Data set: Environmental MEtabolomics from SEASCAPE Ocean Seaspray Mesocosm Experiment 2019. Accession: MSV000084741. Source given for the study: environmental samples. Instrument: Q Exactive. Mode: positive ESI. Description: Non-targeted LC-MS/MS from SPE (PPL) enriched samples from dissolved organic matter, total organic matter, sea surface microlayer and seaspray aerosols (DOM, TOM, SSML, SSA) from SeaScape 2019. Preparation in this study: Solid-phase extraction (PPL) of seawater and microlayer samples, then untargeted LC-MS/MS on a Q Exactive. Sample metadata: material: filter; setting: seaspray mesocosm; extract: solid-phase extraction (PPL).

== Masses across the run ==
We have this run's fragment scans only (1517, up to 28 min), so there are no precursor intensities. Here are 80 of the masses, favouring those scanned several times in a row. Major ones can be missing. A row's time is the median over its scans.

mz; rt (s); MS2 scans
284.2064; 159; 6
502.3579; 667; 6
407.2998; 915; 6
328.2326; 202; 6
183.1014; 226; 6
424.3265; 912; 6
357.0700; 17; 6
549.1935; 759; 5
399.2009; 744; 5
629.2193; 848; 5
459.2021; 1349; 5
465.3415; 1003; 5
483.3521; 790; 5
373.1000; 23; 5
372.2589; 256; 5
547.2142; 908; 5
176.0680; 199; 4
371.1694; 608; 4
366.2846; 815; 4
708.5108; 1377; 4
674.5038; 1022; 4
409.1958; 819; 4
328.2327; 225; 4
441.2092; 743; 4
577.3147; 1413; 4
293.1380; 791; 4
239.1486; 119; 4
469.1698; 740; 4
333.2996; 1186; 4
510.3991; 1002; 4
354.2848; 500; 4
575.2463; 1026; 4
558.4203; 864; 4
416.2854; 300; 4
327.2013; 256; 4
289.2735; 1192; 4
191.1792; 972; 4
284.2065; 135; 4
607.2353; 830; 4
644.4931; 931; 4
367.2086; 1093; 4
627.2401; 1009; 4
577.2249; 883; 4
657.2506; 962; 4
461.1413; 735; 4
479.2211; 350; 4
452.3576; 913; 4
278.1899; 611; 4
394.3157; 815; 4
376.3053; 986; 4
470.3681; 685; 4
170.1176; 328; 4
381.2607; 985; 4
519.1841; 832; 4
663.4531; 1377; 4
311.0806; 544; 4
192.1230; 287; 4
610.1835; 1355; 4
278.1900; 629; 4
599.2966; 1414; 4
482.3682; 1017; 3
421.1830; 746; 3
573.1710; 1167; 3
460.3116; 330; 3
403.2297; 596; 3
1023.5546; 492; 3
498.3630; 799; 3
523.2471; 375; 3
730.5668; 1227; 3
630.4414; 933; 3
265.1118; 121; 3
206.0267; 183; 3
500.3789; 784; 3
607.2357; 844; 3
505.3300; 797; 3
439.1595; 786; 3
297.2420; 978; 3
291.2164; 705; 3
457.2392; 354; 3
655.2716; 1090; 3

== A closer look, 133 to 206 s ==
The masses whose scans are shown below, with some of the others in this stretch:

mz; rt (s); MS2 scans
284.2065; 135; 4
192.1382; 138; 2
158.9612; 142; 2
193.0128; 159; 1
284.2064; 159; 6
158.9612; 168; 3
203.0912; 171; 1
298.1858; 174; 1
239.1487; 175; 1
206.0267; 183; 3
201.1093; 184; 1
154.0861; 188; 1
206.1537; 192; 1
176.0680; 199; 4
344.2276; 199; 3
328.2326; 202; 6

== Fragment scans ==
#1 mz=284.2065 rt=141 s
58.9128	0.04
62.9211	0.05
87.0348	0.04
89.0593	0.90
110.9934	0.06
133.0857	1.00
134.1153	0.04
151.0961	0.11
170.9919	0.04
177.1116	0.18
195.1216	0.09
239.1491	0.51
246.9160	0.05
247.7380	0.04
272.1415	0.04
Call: Tentatively 3,6,9,12,15-Pentaoxaheptadecan-1-ol, CCOCCOCCOCCOCCOCCO (C12H26O6, [M+NH4]+). (p = 0.53).
Structure candidates for C12H26O6 [M+NH4]+, most likely first: 3,6,9,12,15-Pentaoxaheptadecan-1-ol, CCOCCOCCOCCOCCOCCO: 0.53 | none of these: 0.47
Peak assignments: 89.0593: C4H9O2+ | 133.0857: C6H13O3+ | 151.0961: C6H15O4+ | 195.1216: C8H19O5+ loss of C4H11NO | 239.1491: C10H23O6+ loss of C2H7N

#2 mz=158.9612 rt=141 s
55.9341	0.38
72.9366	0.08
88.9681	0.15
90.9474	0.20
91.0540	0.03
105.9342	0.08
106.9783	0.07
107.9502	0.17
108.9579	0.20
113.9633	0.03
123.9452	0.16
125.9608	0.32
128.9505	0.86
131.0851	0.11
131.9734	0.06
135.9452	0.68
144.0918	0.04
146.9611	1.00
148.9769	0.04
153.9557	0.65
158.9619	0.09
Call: Likely inorganic or metal-containing ion. (p = 0.80)

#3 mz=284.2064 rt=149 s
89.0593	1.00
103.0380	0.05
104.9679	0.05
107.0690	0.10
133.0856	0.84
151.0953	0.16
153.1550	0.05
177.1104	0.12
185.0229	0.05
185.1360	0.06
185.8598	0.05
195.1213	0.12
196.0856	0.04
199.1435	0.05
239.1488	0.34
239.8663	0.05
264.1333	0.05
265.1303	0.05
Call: Tentative composition C12H30NO6+. This scan alone may not settle the call. (p = 0.75).
Peak assignments: 89.0593: C4H9O2+ | 103.0380: C4H7O3+ | 133.0856: C6H13O3+ | 151.0953: C6H15O4+ | 239.1488: C10H23O6+ loss of C2H7N

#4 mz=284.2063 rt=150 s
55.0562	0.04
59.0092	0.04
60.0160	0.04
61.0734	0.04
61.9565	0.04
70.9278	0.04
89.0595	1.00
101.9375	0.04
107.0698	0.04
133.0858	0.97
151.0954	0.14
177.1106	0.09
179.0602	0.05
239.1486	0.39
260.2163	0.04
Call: Tentatively 3,6,9,12,15-Pentaoxaheptadecan-1-ol, CCOCCOCCOCCOCCOCCO (C12H26O6, [M+NH4]+). (p = 0.53). Likely class: Organooxygen compounds.
Structure candidates for C12H26O6 [M+NH4]+, most likely first: 3,6,9,12,15-Pentaoxaheptadecan-1-ol, CCOCCOCCOCCOCCOCCO: 0.53 | none of these: 0.47
Peak assignments: 89.0595: C4H9O2+ | 107.0698: C4H11O3+ | 133.0858: C6H13O3+ | 151.0954: C6H15O4+ | 239.1486: C10H23O6+ loss of C2H7N

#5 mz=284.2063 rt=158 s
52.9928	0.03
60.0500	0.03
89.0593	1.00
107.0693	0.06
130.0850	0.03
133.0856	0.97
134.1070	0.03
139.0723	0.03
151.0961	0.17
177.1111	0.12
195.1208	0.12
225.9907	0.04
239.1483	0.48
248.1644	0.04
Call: Tentatively 3,6,9,12,15-Pentaoxaheptadecan-1-ol, CCOCCOCCOCCOCCOCCO (C12H26O6, [M+NH4]+). (p = 0.54).
Structure candidates for C12H26O6 [M+NH4]+, most likely first: 3,6,9,12,15-Pentaoxaheptadecan-1-ol, CCOCCOCCOCCOCCOCCO: 0.54 | none of these: 0.46
Peak assignments: 89.0593: C4H9O2+ | 107.0693: C4H11O3+ | 133.0856: C6H13O3+ | 151.0961: C6H15O4+ | 239.1483: C10H23O6+ loss of C2H7N

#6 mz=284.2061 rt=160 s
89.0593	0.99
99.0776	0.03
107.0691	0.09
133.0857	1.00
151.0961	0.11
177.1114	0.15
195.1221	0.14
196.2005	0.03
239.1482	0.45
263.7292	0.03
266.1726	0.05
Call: Tentatively 3,6,9,12,15-Pentaoxaheptadecan-1-ol, CCOCCOCCOCCOCCOCCO (C12H26O6, [M+NH4]+). (p = 0.53).
Structure candidates for C12H26O6 [M+NH4]+, most likely first: 3,6,9,12,15-Pentaoxaheptadecan-1-ol, CCOCCOCCOCCOCCOCCO: 0.53 | none of these: 0.47
Peak assignments: 89.0593: C4H9O2+ | 107.0691: C4H11O3+ | 133.0857: C6H13O3+ | 151.0961: C6H15O4+ | 195.1221: C8H19O5+ loss of C4H11NO | 239.1482: C10H23O6+ loss of C2H7N

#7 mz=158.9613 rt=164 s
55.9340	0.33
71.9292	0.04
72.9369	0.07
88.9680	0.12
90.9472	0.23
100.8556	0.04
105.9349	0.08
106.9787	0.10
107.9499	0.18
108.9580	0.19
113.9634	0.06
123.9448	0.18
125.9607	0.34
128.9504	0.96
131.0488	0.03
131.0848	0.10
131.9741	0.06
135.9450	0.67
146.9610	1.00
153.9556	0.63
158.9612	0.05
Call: Likely salt cluster ion. (p = 0.80)

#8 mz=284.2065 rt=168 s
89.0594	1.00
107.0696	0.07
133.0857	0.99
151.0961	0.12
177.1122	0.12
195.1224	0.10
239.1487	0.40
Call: Tentatively 3,6,9,12,15-Pentaoxaheptadecan-1-ol, CCOCCOCCOCCOCCOCCO (C12H26O6, [M+NH4]+). (p = 0.54). Likely class: Organooxygen compounds.
Structure candidates for C12H26O6 [M+NH4]+, most likely first: 3,6,9,12,15-Pentaoxaheptadecan-1-ol, CCOCCOCCOCCOCCOCCO: 0.54 | none of these: 0.46
Peak assignments: 89.0594: C4H9O2+ | 107.0696: C4H11O3+ | 133.0857: C6H13O3+ | 151.0961: C6H15O4+ | 195.1224: C8H19O5+ loss of C4H11NO | 239.1487: C10H23O6+ loss of C2H7N

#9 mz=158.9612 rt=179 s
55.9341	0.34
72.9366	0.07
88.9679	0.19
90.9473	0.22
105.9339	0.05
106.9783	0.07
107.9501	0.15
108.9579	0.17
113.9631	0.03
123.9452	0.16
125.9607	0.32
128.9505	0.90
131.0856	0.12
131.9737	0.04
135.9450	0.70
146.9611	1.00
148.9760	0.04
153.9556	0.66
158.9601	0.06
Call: Likely inorganic or metal-containing ion. (p = 0.80)

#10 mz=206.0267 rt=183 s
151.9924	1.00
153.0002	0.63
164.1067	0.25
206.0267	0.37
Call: Tentative formulas, best first: C10H8NO2S+ 0.90.

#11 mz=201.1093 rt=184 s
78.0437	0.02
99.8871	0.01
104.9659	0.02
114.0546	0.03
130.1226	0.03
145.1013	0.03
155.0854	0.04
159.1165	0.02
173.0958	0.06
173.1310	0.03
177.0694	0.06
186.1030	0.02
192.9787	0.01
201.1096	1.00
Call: Unassigned.

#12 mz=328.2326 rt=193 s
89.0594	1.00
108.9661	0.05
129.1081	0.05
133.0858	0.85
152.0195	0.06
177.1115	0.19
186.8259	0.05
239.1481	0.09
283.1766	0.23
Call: Tentatively CCOCCOCCOCCOCCOCCOCCO (C14H30O7, [M+NH4]+). (p = 0.61).
Structure candidates for C14H30O7 [M+NH4]+, most likely first: CCOCCOCCOCCOCCOCCOCCO: 0.61 | none of these: 0.39
Peak assignments: 89.0594: C4H9O2+ | 133.0858: C6H13O3+ | 177.1115: C8H17O4+ | 239.1481: C10H23O6+ loss of C4H11NO

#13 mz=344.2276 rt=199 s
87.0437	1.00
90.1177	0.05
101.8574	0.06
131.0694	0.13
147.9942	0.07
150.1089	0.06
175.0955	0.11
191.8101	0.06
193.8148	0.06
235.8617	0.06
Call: [M+NH4]+ of C14H30O8, probably heptaethylene glycol, OCCOCCOCCOCCOCCOCCOCCO. (p = 0.76).
Structure candidates for C14H30O8 [M+NH4]+, most likely first: heptaethylene glycol, OCCOCCOCCOCCOCCOCCOCCO: 0.76 | none of these: 0.24
Peak assignments: 87.0437: C4H7O2+ | 131.0694: C6H11O3+ | 175.0955: C8H15O4+

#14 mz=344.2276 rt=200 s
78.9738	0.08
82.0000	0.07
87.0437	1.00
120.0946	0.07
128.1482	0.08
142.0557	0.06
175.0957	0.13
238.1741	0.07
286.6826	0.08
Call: Tentatively heptaethylene glycol, OCCOCCOCCOCCOCCOCCOCCO (C14H30O8, [M+NH4]+). This scan alone may not settle the call. (p = 0.54).
Structure candidates for C14H30O8 [M+NH4]+, most likely first: heptaethylene glycol, OCCOCCOCCOCCOCCOCCOCCO: 0.54 | none of these: 0.46
Peak assignments: 87.0437: C4H7O2+ | 175.0957: C8H15O4+

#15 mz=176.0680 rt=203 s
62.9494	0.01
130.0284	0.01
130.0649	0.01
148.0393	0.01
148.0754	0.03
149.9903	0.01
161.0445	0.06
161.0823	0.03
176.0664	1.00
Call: Tentative composition C8H11NNaO2+. This scan alone may not settle the call.

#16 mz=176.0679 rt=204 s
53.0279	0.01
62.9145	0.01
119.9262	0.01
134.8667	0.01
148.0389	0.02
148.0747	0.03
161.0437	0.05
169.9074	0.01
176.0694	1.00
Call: Tentative composition C8H11NNaO2+. This scan alone may not settle the call.

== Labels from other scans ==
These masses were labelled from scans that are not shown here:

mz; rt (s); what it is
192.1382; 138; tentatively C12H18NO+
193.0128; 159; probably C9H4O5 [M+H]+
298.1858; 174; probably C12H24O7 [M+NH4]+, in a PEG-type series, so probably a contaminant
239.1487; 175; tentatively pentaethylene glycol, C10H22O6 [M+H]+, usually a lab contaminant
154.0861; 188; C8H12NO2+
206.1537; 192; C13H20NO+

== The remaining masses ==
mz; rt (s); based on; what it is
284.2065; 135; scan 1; tentatively 3,6,9,12,15-Pentaoxaheptadecan-1-ol, C12H26O6 [M+NH4]+, usually a lab contaminant
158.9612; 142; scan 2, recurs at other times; probably an inorganic or metal-containing ion (perhaps background, or a peak's tail)
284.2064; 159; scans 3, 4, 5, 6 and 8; tentatively 3,6,9,12,15-Pentaoxaheptadecan-1-ol, C12H26O6 [M+NH4]+, usually a lab contaminant
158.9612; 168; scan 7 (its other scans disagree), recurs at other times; probably a salt cluster ion (perhaps background, or a peak's tail)
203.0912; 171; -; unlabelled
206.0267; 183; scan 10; unlabelled
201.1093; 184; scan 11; unlabelled
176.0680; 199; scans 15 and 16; tentatively C8H11NNaO2+
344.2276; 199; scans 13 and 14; likely heptaethylene glycol, C14H30O8 [M+NH4]+, usually a lab contaminant
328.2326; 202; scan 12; tentatively CCOCCOCCOCCOCCOCCOCCO, C14H30O7 [M+NH4]+, usually a lab contaminant